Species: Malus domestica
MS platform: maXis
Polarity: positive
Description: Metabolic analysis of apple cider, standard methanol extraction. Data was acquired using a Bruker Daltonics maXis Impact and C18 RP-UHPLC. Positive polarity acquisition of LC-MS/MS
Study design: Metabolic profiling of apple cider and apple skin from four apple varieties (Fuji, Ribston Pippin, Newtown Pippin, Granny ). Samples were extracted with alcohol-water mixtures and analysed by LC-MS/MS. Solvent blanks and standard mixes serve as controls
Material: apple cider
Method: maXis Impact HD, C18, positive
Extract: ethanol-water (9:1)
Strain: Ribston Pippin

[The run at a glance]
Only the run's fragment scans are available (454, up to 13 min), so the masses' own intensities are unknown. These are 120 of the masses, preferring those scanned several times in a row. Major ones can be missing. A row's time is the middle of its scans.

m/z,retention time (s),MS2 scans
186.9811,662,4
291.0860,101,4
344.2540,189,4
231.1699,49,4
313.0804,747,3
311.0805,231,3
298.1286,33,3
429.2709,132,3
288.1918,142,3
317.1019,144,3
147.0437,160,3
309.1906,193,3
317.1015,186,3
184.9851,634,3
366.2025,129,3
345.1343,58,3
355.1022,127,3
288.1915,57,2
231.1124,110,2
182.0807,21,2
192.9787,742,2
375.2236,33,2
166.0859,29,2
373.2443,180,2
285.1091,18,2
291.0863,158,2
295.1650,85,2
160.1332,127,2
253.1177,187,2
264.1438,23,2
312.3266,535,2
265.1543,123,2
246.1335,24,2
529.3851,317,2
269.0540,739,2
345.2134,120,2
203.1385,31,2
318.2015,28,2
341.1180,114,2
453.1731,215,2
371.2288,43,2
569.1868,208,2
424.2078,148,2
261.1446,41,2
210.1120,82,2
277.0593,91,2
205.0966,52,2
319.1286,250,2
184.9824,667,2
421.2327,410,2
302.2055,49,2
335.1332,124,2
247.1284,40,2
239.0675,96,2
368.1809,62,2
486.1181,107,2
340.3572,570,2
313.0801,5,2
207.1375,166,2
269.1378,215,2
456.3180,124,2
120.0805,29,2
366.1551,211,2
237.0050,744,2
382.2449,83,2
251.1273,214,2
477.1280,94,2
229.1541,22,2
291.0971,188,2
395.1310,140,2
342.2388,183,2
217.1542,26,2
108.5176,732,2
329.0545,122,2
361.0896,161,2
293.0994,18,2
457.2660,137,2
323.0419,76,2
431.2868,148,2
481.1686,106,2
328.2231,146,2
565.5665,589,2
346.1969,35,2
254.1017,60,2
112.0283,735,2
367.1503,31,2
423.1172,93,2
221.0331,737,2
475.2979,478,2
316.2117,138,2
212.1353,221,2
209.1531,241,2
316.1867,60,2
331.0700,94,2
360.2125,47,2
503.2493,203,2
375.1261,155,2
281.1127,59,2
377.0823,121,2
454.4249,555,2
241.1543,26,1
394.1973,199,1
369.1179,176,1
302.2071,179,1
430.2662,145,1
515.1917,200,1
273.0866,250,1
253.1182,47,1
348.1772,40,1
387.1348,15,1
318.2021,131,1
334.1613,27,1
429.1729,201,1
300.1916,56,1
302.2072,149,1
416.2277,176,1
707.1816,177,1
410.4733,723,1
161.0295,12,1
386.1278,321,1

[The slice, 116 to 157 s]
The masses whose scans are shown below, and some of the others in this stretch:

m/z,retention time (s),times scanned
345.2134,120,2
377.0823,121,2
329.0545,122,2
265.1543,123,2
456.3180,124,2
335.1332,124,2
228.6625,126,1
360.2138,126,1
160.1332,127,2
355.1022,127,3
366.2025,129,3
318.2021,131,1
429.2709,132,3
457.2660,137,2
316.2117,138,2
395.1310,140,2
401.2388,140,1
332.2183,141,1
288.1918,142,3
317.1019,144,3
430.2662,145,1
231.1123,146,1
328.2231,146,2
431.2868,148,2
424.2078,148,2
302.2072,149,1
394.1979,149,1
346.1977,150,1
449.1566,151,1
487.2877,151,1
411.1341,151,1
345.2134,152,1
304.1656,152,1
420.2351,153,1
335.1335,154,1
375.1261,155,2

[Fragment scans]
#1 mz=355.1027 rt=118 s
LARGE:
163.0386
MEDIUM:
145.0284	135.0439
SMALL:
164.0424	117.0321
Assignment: Chlorogenic Acid, C16H18O9, [M+H]+, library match (level 2). SMILES O=C(C=Cc1ccc(O)c(O)c1)OC1CC(O)(C(=O)O)CC(O)C1O Could also be Cryptochlorogenic acid (O=C(C=Cc1ccc(O)c(O)c1)OC1C(O)CC(O)(C(=O)O)CC1O). (Organic oxygen compounds > Organooxygen compounds).
Fragment ions: 163.0386: C9H7O3+ | 145.0284: C9H5O2+ | 135.0439: C8H7O2+

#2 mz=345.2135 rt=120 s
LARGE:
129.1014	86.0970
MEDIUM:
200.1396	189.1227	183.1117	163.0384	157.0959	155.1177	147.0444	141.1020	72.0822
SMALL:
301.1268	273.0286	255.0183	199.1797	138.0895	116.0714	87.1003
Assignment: Ion C15H29N4O5+, likely [M+H]+ of C15H28N4O5; structure open.
Fragment ions: 200.1396: C9H18N3O2+ | 199.1797: C11H23N2O+ | 189.1227: C8H17N2O3+ | 183.1117: C9H15N2O2+ | 163.0384: C9H7O3+ | 157.0959: C7H13N2O2+ | 155.1177: C8H15N2O+ | 147.0444: C9H7O2+ | 141.1020: C7H13N2O+ | 129.1014: C6H13N2O+ | 116.0714: C5H10NO2+ | 86.0970: C5H12N+

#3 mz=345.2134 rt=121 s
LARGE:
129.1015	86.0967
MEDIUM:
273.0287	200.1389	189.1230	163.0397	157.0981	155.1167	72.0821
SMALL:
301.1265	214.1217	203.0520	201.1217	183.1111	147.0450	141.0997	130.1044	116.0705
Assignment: Ion C15H29N4O5+, likely [M+H]+ of C15H28N4O5; structure open. This scan alone may not settle the call.
Fragment ions: 214.1217: C14H16NO+ | 200.1389: C9H18N3O2+ | 189.1230: C8H17N2O3+ | 163.0397: C9H7O3+ | 155.1167: C8H15N2O+ | 129.1015: C6H13N2O+ | 116.0705: C5H10NO2+ | 86.0967: C5H12N+

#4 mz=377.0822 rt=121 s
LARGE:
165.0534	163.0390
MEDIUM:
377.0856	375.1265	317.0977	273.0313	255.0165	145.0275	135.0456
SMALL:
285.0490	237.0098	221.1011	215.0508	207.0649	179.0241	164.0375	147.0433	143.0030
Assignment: [M+Na]+ of C16H18O9; best candidate, uncertain: Chlorogenic Acid, O=C(C=Cc1ccc(O)c(O)c1)OC1CC(O)(C(=O)O)CC(O)C1O. This scan alone may not settle the call.
Ranked candidates for C16H18O9 [M+Na]+: Chlorogenic Acid, O=C(C=Cc1ccc(O)c(O)c1)OC1CC(O)(C(=O)O)CC(O)C1O, p=0.59 | Cryptochlorogenic acid, O=C(C=Cc1ccc(O)c(O)c1)OC1C(O)CC(O)(C(=O)O)CC1O, p=0.04 | other, p=0.37
Fragment ions: 377.0856: C16H18NaO9+ precursor | 207.0649: C11H11O4+ | 165.0534: C9H9O3+ | 163.0390: C9H7O3+ | 147.0433: C9H7O2+ | 145.0275: C9H5O2+

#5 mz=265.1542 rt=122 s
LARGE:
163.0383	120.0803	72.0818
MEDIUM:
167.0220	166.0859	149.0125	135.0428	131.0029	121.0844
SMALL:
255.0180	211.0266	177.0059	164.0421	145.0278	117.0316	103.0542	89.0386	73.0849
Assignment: Tentatively Valylphenylalanine, CC(C)C(N)C(=O)NC(Cc1ccccc1)C(=O)O or a related isomer (C14H20N2O3, [M+H]+). Likely class: Carboxylic acids and derivatives.
Fragment ions: 166.0859: C9H12NO2+ (C5H9NO lost) | 163.0383: C9H7O3+ | 145.0278: C9H5O2+ | 120.0803: C8H10N+ | 103.0542: C8H7+ | 89.0386: C7H5+

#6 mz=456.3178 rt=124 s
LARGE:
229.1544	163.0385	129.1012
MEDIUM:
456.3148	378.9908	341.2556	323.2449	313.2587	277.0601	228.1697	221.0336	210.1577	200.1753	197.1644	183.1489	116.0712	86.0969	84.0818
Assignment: Ion C22H42N5O5+, likely [M+H]+ of C22H41N5O5; structure open.
Fragment ions: 456.3148: C22H42N5O5+ precursor | 313.2587: C16H33N4O2+ | 229.1544: C11H21N2O3+ | 228.1697: C11H22N3O2+ | 200.1753: C10H22N3O+ | 197.1644: C11H21N2O+ | 183.1489: C10H19N2O+ | 163.0385: C9H7O3+ | 129.1012: C6H13N2O+ | 116.0712: C5H10NO2+ | 86.0969: C5H12N+

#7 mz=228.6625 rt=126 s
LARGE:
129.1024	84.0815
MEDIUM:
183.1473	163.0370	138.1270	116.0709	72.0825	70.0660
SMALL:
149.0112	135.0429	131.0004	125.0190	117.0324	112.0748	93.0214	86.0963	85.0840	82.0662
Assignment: No confident formula. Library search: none.

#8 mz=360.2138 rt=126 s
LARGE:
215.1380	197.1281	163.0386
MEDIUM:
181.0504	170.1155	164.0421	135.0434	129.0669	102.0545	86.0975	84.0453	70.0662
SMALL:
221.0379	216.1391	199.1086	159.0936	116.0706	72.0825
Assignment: Ion C16H30N3O6+, likely [M+H]+ of C16H29N3O6; structure open. This scan alone may not settle the call.
Ranked candidates for C16H29N3O6 [M+H]+: Glu-Ile-Val, CCC(C)C(NC(=O)C(N)CCC(=O)O)C(=O)NC(C(=O)O)C(C)C, p=0.09 | Glu-Leu-Val, CC(C)CC(NC(=O)C(N)CCC(=O)O)C(=O)NC(C(=O)O)C(C)C, p=0.05 | other, p=0.86
Fragment ions: 215.1380: C10H19N2O3+ | 197.1281: C10H17N2O2+ | 163.0386: C9H7O3+ | 135.0434: C8H7O2+ | 116.0706: C5H10NO2+ | 102.0545: C4H8NO2+

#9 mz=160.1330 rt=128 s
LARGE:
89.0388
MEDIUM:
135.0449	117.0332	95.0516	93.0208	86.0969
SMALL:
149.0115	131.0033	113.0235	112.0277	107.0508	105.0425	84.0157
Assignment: Best ion formula, uncertain: C8H18NO2+. Much of the strong signal is not assigned to this ion.

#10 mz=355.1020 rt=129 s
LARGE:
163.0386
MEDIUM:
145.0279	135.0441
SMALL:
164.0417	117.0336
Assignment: Chlorogenic Acid, C16H18O9, [M+H]+, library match (level 2). SMILES O=C(C=Cc1ccc(O)c(O)c1)OC1CC(O)(C(=O)O)CC(O)C1O Could also be Cryptochlorogenic acid (O=C(C=Cc1ccc(O)c(O)c1)OC1C(O)CC(O)(C(=O)O)CC1O). Belongs to Organooxygen compounds.
Fragment ions: 163.0386: C9H7O3+ | 145.0279: C9H5O2+ | 135.0441: C8H7O2+ | 117.0336: C8H5O+

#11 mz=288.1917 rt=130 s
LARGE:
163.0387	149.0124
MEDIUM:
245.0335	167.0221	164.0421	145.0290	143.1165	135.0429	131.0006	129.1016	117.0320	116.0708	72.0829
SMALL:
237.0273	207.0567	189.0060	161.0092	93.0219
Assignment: Best ion formula, uncertain: C13H26N3O4+. The call may need more than this one scan. Much of the strong signal is not assigned to this ion.

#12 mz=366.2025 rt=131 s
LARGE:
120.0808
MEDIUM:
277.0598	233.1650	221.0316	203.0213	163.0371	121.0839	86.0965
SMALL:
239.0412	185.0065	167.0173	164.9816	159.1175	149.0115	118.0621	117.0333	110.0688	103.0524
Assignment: Ion C18H28N3O5+, likely [M+H]+ of C18H27N3O5; structure open. Likely class: Polypeptides.
Ranked candidates for C18H27N3O5 [M+H]+: Phe-Leu-Ser, CC(C)CC(NC(=O)C(N)Cc1ccccc1)C(=O)NC(CO)C(=O)O, p=0.07 | Phe-Ile-Ser, CCC(C)C(NC(=O)C(N)Cc1ccccc1)C(=O)NC(CO)C(=O)O, p=0.05 | other, p=0.88
Fragment ions: 233.1650: C14H21N2O+ | 221.0316: C10H7NO5+• | 163.0371: C7H5N3O2+• | 159.1175: C12H15+ | 120.0808: C8H10N+ | 86.0965: C5H12N+

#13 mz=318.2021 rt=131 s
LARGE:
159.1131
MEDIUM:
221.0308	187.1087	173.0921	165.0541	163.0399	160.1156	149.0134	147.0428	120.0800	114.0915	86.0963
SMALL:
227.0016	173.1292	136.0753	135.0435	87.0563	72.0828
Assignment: Best ion formula, uncertain: C14H28N3O5+. The call may need more than this one scan.
Fragment ions: 173.1292: C8H17N2O2+ | 173.0921: C7H13N2O3+ | 165.0541: C9H9O3+ | 159.1131: C7H15N2O2+ | 147.0428: C7H5N3O+• | 136.0753: C8H10NO+ | 135.0435: C8H7O2+ | 120.0800: C8H10N+ | 114.0915: C6H12NO+ | 86.0963: C5H12N+

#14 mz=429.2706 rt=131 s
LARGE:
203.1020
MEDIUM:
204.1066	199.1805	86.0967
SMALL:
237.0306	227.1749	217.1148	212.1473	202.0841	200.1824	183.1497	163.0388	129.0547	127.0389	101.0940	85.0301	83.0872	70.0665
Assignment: Ion C20H37N4O6+, likely [M+H]+ of C20H36N4O6; structure open. Likely class: Polypeptides.
Fragment ions: 203.1020: C8H15N2O4+ | 199.1805: C11H23N2O+ | 183.1497: C10H19N2O+ | 163.0388: C9H7O3+ | 129.0547: C6H9O3+ | 86.0967: C5H12N+

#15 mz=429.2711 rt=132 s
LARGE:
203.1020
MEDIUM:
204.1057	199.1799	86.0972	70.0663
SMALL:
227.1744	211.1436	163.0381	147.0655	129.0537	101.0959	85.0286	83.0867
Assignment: Ion C20H37N4O6+, likely [M+H]+ of C20H36N4O6; structure open. Likely class: Polypeptides.
Fragment ions: 203.1020: C8H15N2O4+ | 199.1799: C11H23N2O+ | 163.0381: C9H7O3+ | 101.0959: C6H13O+ | 86.0972: C5H12N+

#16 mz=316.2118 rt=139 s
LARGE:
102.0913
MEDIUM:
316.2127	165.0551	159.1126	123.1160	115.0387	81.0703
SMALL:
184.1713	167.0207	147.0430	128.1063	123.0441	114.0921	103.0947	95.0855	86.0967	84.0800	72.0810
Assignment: Ion C16H30NO5+, likely [M+H]+ of C16H29NO5; structure open.
Ranked candidates for C16H29NO5 [M+H]+: COC(=O)CCC(=O)OCCN1C(C)(C)CC(O)CC1(C)C, p=0.11 | CC1(C)CC(OC(=O)CCCC(=O)O)CC(C)(C)N1CCO (in silico), p=0.03 | COC(=O)CCC(=O)OC1CC(C)(C)N(CCO)C(C)(C)C1 (in silico), p=0.03 | other, p=0.83
Fragment ions: 316.2127: C16H30NO5+ precursor | 165.0551: C9H9O3+ | 147.0430: C9H7O2+ | 128.1063: C7H14NO+ | 123.1160: C9H15+ | 123.0441: C7H7O2+ | 115.0387: C5H7O3+ | 102.0913: C5H12NO+ | 95.0855: C7H11+ | 84.0800: C5H10N+ | 81.0703: C6H9+

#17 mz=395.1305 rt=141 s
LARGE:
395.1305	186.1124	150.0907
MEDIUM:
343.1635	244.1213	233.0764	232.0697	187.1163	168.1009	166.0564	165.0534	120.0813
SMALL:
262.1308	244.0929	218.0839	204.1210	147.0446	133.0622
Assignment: Low-mass fragments fit 120.0813 C8H10N+. Commonly read as 120.0813 (phenylalanine immonium), though other structures fit. No confident formula. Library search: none.

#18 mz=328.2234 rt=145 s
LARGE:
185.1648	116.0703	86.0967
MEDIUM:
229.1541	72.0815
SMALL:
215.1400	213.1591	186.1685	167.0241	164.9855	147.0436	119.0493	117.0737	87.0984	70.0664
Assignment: Ion C16H30N3O4+, likely [M+H]+ of C16H29N3O4; structure open. Likely class: Carboxylic acids and derivatives.
Ranked candidates for C16H29N3O4 [M+H]+: Ile-Val-Pro, CCC(C)C(N)C(=O)NC(C(=O)N1CCCC1C(=O)O)C(C)C, p=0.10 | Val-Ile-Pro, CCC(C)C(NC(=O)C(N)C(C)C)C(=O)N1CCCC1C(=O)O, p=0.08 | Leu-Val-Pro, CC(C)CC(N)C(=O)NC(C(=O)N1CCCC1C(=O)O)C(C)C, p=0.06 | Val-Leu-Pro, CC(C)CC(NC(=O)C(N)C(C)C)C(=O)N1CCCC1C(=O)O, p=0.04 | other, p=0.72
Fragment ions: 229.1541: C11H21N2O3+ (C5H9NO lost) | 213.1591: C11H21N2O2+ | 185.1648: C10H21N2O+ | 147.0436: C9H7O2+ | 116.0703: C5H10NO2+ | 86.0967: C5H12N+ | 72.0815: C4H10N+

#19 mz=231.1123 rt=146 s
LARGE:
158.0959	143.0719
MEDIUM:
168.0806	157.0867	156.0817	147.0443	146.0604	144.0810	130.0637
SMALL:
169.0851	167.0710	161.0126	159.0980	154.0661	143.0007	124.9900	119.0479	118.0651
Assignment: [M+H]+ of C13H14N2O2, probably Tetrahydroharman-3-carboxylic acid, CC1NC(C(=O)O)Cc2c1[nH]c1ccccc21. This scan alone may not settle the call.
Ranked candidates for C13H14N2O2 [M+H]+: Tetrahydroharman-3-carboxylic acid, CC1NC(C(=O)O)Cc2c1[nH]c1ccccc21, p=0.80 | other, p=0.20
Fragment ions: 168.0806: C12H10N+ (CH5NO2 lost) | 158.0959: C11H12N+ (C2H3NO2 lost) | 147.0443: C9H7O2+ (C4H8N2 lost) | 146.0604: C9H8NO+ (C4H7NO lost) | 144.0810: C10H10N+ (C3H5NO2 lost) | 143.0719: C10H9N+• | 118.0651: C8H8N+

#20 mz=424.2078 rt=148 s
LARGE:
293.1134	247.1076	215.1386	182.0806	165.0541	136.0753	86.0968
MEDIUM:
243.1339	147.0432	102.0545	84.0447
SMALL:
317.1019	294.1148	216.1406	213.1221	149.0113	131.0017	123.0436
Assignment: Tentatively Ile-Glu-Tyr, CCC(C)C(N)C(=O)NC(CCC(=O)O)C(=O)NC(Cc1ccc(O)cc1)C(=O)O or a related isomer (C20H29N3O7, [M+H]+). Likely class: Polypeptides.
Ranked candidates for C20H29N3O7 [M+H]+: Ile-Glu-Tyr, CCC(C)C(N)C(=O)NC(CCC(=O)O)C(=O)NC(Cc1ccc(O)cc1)C(=O)O, p=0.19 | Leu-Glu-Tyr, CC(C)CC(N)C(=O)NC(CCC(=O)O)C(=O)NC(Cc1ccc(O)cc1)C(=O)O, p=0.06 | other, p=0.75
Fragment ions: 317.1019: C17H17O6+ | 293.1134: C14H17N2O5+ | 247.1076: C13H15N2O3+ | 243.1339: C11H19N2O4+ | 215.1386: C10H19N2O3+ | 213.1221: C10H17N2O3+ | 182.0806: C9H12NO3+ | 165.0541: C9H9O3+ | 147.0432: C9H7O2+ | 136.0753: C8H10NO+ | 123.0436: C7H7O2+ | 102.0545: C4H8NO2+ | 86.0968: C5H12N+ | 84.0447: C4H6NO+

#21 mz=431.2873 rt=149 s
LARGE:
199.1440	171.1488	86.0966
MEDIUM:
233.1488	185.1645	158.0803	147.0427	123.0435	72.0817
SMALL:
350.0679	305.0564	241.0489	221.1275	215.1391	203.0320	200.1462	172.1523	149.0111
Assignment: Ion C20H39N4O6+, likely [M+H]+ of C20H38N4O6; structure open.
Ranked candidates for C20H38N4O6 [M+H]+: CC(C)CC(NC(=O)C(NC(=O)C(N)C(C)C)C(C)C)C(=O)NC(C(=O)O)C(C)O (in silico), p=0.08 | CCC(C)C(NC(=O)C(NC(=O)C(N)C(C)C)C(C)C)C(=O)NC(C(=O)O)C(C)O (in silico), p=0.05 | other, p=0.87
Fragment ions: 233.1488: C10H21N2O4+ | 221.1275: C12H17N2O2+ | 215.1391: C10H19N2O3+ | 199.1440: C10H19N2O2+ | 185.1645: C10H21N2O+ | 171.1488: C9H19N2O+ | 158.0803: C7H12NO3+ | 147.0427: C7H5N3O+• | 123.0435: C7H7O2+ | 86.0966: C5H12N+ | 72.0817: C4H10N+

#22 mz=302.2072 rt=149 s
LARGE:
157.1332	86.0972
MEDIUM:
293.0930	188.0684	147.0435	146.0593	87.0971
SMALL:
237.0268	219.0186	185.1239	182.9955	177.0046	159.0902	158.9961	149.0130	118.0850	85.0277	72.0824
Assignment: Ion C14H28N3O4+, likely [M+H]+ of C14H27N3O4; structure open. This scan alone may not settle the call.
Ranked candidates for C14H27N3O4 [M+H]+: Leu-Ala-Val, CC(C)CC(N)C(=O)NC(C)C(=O)NC(C(=O)O)C(C)C, p=0.16 | CC(C)CC(N)C(=O)NCC(=O)NC(CC(C)C)C(=O)O, p=0.04 | Ile-Ala-Val, CCC(C)C(N)C(=O)NC(C)C(=O)NC(C(=O)O)C(C)C, p=0.04 | Ala-Ile-Val, CCC(C)C(NC(=O)C(C)N)C(=O)NC(C(=O)O)C(C)C, p=0.04 | other, p=0.72
Fragment ions: 157.1332: C8H17N2O+ | 147.0435: C9H7O2+ | 146.0593: C9H8NO+ | 86.0972: C5H12N+ | 85.0277: C4H5O2+

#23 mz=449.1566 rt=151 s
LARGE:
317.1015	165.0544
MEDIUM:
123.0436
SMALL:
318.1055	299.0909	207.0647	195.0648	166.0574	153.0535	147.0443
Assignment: No confident formula. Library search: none.

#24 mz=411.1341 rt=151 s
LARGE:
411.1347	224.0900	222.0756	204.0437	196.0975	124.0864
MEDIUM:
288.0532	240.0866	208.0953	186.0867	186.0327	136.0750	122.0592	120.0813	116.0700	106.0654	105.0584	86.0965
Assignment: Ion C17H23N4O6S+, likely [M+H]+ of C17H22N4O6S; structure open.
Ranked candidates for C17H22N4O6S [M+H]+: Cc1cc(C)nc(NS(=O)(=O)c2ccc(NCC(=O)C(O)C(O)CO)cc2)n1 (in silico), p=0.11 | other, p=0.89
Fragment ions: 411.1347: C17H23N4O6S+ precursor | 288.0532: C11H14NO6S+ | 240.0866: C11H14NO5+ | 224.0900: C9H12N4O3+• | 222.0756: C11H12NO4+ | 208.0953: C9H12N4O2+• | 196.0975: C10H14NO3+ | 186.0867: C7H12N3O3+ | 136.0750: C8H10NO+ | 124.0864: C6H10N3+ | 122.0592: C7H8NO+ | 120.0813: C8H10N+ | 116.0700: C5H10NO2+ | 106.0654: C7H8N+ | 86.0965: C5H12N+

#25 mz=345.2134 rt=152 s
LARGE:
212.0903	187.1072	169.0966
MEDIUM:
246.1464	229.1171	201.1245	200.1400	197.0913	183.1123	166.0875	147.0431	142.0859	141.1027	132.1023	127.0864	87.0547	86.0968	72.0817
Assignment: Ion C15H29N4O5+, likely [M+H]+ of C15H28N4O5; structure open.
Ranked candidates for C15H28N4O5 [M+H]+: Val-Asn-Leu, CC(C)CC(NC(=O)C(CC(N)=O)NC(=O)C(N)C(C)C)C(=O)O, p=0.15 | Val-Asn-Ile, CCC(C)C(NC(=O)C(CC(N)=O)NC(=O)C(N)C(C)C)C(=O)O, p=0.05 | other, p=0.80
Fragment ions: 229.1171: C10H17N2O4+ | 197.0913: C9H13N2O3+ | 187.1072: C8H15N2O3+ | 183.1123: C9H15N2O2+ | 169.0966: C8H13N2O2+ | 147.0431: C9H7O2+ | 142.0859: C7H12NO2+ | 141.1027: C7H13N2O+ | 132.1023: C6H14NO2+ | 127.0864: C6H11N2O+ | 87.0547: C3H7N2O+ | 86.0968: C5H12N+

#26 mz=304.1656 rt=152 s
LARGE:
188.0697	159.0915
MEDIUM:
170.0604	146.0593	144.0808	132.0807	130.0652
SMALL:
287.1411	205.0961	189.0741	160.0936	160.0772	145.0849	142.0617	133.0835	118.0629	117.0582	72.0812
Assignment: Tentatively Val-trp, CC(C)C(N)C(=O)NC(Cc1c[nH]c2ccccc12)C(=O)O or a related isomer (C16H21N3O3, [M+H]+). Likely class: Carboxylic acids and derivatives.
Fragment ions: 205.0961: C11H13N2O2+ (C5H9NO lost) | 188.0697: C11H10NO2+ | 170.0604: C11H8NO+ | 159.0915: C10H11N2+ | 146.0593: C9H8NO+ | 144.0808: C10H10N+ | 142.0617: C5H8N3O2+ | 132.0807: C9H10N+ | 130.0652: C9H8N+ | 72.0812: C4H10N+

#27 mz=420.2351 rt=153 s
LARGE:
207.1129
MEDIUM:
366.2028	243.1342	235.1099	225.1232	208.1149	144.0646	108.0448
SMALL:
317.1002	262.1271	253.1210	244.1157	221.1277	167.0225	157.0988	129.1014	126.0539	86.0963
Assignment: Losses from the precursor: 3 H2O to 366.2028. Low-mass fragments fit 144.0646 C6H10NO3+, 108.0448 C6H6NO+, 86.0963 C5H12N+. No confident formula. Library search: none.

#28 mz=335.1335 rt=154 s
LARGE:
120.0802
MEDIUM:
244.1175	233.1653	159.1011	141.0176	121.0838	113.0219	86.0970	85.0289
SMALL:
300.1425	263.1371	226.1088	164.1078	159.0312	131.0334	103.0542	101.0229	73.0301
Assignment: Losses from the precursor: C6H8O6 to 159.1011. Low-mass fragments fit 120.0802 C8H10N+, 103.0542 C8H7+, 86.0970 C5H12N+, 85.0289 C4H5O2+. Commonly read as 120.0802 (phenylalanine immonium), 86.0970 (leucine or isoleucine immonium), though other structures fit. No confident formula. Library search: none.

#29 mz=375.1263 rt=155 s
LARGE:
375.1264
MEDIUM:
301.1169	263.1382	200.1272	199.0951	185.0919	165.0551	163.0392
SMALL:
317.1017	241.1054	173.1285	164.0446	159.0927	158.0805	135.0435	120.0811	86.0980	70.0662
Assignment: Losses from the precursor: C6H8O6 to 199.0951. Low-mass fragments fit 120.0811 C8H10N+. Commonly read as 120.0811 (phenylalanine immonium), though other structures fit. No confident formula. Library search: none.

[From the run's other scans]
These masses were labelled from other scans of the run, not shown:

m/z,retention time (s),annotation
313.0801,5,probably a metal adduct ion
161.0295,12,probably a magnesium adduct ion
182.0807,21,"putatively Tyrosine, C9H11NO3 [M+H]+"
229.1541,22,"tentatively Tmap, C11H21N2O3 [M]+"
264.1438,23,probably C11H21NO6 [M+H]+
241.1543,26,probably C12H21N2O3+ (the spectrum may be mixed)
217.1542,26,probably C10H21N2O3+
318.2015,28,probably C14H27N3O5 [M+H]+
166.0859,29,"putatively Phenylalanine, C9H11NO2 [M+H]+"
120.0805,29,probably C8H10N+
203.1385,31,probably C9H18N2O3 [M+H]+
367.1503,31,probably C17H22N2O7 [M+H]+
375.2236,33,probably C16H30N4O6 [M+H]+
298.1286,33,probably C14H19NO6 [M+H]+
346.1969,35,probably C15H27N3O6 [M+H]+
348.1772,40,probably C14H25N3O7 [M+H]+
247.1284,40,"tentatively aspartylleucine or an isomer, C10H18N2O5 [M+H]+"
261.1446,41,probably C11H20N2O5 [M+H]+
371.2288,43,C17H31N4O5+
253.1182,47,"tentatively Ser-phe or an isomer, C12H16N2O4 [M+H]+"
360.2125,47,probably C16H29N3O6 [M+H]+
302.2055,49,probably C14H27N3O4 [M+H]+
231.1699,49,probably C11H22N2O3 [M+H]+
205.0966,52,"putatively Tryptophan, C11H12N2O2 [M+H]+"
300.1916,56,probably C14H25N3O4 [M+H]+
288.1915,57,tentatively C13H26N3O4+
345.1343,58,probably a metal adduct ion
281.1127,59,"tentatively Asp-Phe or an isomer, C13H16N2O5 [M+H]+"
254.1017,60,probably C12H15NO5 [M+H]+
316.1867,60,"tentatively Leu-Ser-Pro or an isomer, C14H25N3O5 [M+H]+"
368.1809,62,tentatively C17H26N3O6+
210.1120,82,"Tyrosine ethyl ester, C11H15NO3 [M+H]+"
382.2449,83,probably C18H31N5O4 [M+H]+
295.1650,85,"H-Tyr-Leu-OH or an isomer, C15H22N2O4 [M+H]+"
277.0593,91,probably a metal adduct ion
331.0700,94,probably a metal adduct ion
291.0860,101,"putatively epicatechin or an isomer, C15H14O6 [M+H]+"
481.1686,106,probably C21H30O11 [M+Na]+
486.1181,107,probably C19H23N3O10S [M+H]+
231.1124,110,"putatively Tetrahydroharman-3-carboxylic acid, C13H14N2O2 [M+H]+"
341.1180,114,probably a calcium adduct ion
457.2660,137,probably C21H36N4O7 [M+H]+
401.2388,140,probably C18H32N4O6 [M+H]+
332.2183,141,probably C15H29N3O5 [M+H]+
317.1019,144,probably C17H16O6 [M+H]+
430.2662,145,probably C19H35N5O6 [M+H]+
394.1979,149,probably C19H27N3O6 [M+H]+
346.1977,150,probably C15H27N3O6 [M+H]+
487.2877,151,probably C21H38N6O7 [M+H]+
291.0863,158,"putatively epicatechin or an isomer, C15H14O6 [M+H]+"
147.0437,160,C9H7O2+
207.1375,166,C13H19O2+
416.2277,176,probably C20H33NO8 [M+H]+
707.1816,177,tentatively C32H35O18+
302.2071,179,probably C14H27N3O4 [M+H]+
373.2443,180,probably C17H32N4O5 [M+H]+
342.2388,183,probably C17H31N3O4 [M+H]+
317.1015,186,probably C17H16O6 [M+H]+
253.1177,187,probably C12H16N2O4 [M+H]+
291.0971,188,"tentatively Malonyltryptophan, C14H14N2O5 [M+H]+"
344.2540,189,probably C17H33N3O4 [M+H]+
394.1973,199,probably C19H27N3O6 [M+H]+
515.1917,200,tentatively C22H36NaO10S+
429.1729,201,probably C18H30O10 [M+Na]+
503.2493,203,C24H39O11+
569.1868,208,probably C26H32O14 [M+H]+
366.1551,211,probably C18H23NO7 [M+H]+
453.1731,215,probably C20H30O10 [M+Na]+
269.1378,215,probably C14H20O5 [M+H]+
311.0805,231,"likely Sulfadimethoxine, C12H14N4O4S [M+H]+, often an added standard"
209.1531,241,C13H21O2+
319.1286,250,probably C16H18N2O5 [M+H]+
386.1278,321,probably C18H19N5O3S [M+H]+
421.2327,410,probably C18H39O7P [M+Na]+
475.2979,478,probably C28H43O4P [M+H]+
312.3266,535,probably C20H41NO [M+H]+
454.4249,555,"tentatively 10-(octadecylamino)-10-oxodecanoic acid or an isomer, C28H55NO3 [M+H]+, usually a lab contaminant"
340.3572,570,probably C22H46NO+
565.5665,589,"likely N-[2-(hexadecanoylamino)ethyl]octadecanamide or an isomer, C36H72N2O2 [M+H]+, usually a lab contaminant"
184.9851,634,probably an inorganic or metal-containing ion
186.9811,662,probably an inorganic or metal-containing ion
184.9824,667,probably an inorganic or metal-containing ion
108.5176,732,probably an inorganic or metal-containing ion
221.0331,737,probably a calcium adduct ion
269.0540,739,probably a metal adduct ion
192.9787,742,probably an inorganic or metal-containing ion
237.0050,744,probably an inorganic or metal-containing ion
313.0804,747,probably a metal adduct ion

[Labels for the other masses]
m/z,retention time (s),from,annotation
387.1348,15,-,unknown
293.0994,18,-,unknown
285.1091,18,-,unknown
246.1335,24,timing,probably [M+H-H2O]+ of the molecule that gives 264.1438 (C11H21NO6)
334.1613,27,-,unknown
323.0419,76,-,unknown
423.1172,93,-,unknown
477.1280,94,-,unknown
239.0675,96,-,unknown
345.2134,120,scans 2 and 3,probably C15H28N4O5 [M+H]+
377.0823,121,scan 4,"tentatively Chlorogenic Acid, C16H18O9 [M+Na]+"
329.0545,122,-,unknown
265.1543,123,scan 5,"tentatively Valylphenylalanine or an isomer, C14H20N2O3 [M+H]+"
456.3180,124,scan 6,probably C22H41N5O5 [M+H]+
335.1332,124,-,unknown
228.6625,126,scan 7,unknown
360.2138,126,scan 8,probably C16H29N3O6 [M+H]+
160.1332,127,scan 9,tentatively C8H18NO2+ (the spectrum may be mixed)
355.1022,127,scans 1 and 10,"putatively Chlorogenic Acid or an isomer, C16H18O9 [M+H]+"
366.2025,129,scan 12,probably C18H27N3O5 [M+H]+
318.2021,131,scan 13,tentatively C14H28N3O5+
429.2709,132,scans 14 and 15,probably C20H36N4O6 [M+H]+
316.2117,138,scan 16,probably C16H29NO5 [M+H]+
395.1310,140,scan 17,unknown
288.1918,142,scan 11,tentatively C13H26N3O4+ (the spectrum may be mixed)
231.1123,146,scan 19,"likely Tetrahydroharman-3-carboxylic acid, C13H14N2O2 [M+H]+"
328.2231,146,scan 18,probably C16H29N3O4 [M+H]+
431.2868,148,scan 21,probably C20H38N4O6 [M+H]+
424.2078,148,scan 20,"tentatively Ile-Glu-Tyr or an isomer, C20H29N3O7 [M+H]+"
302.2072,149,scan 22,probably C14H27N3O4 [M+H]+
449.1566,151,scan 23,unknown
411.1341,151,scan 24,probably C17H22N4O6S [M+H]+
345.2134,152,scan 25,probably C15H28N4O5 [M+H]+
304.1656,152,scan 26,"tentatively Val-trp or an isomer, C16H21N3O3 [M+H]+"
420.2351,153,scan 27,unknown
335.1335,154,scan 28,unknown
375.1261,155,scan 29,unknown
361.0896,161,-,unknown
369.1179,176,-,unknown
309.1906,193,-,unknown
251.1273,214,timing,probably [M+H-H2O]+ of the molecule that gives 269.1378 (C14H20O5)
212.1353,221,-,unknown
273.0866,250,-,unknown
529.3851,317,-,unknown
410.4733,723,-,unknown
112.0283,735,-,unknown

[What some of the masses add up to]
- At 23 s, 2 masses probably come from one molecule, C11H21NO6: 264.1438 [M+H]+ and 246.1335 [M+H-H2O]+.
- At 215 s, 2 masses probably come from one molecule, C14H20O5: 269.1378 [M+H]+ and 251.1273 [M+H-H2O]+.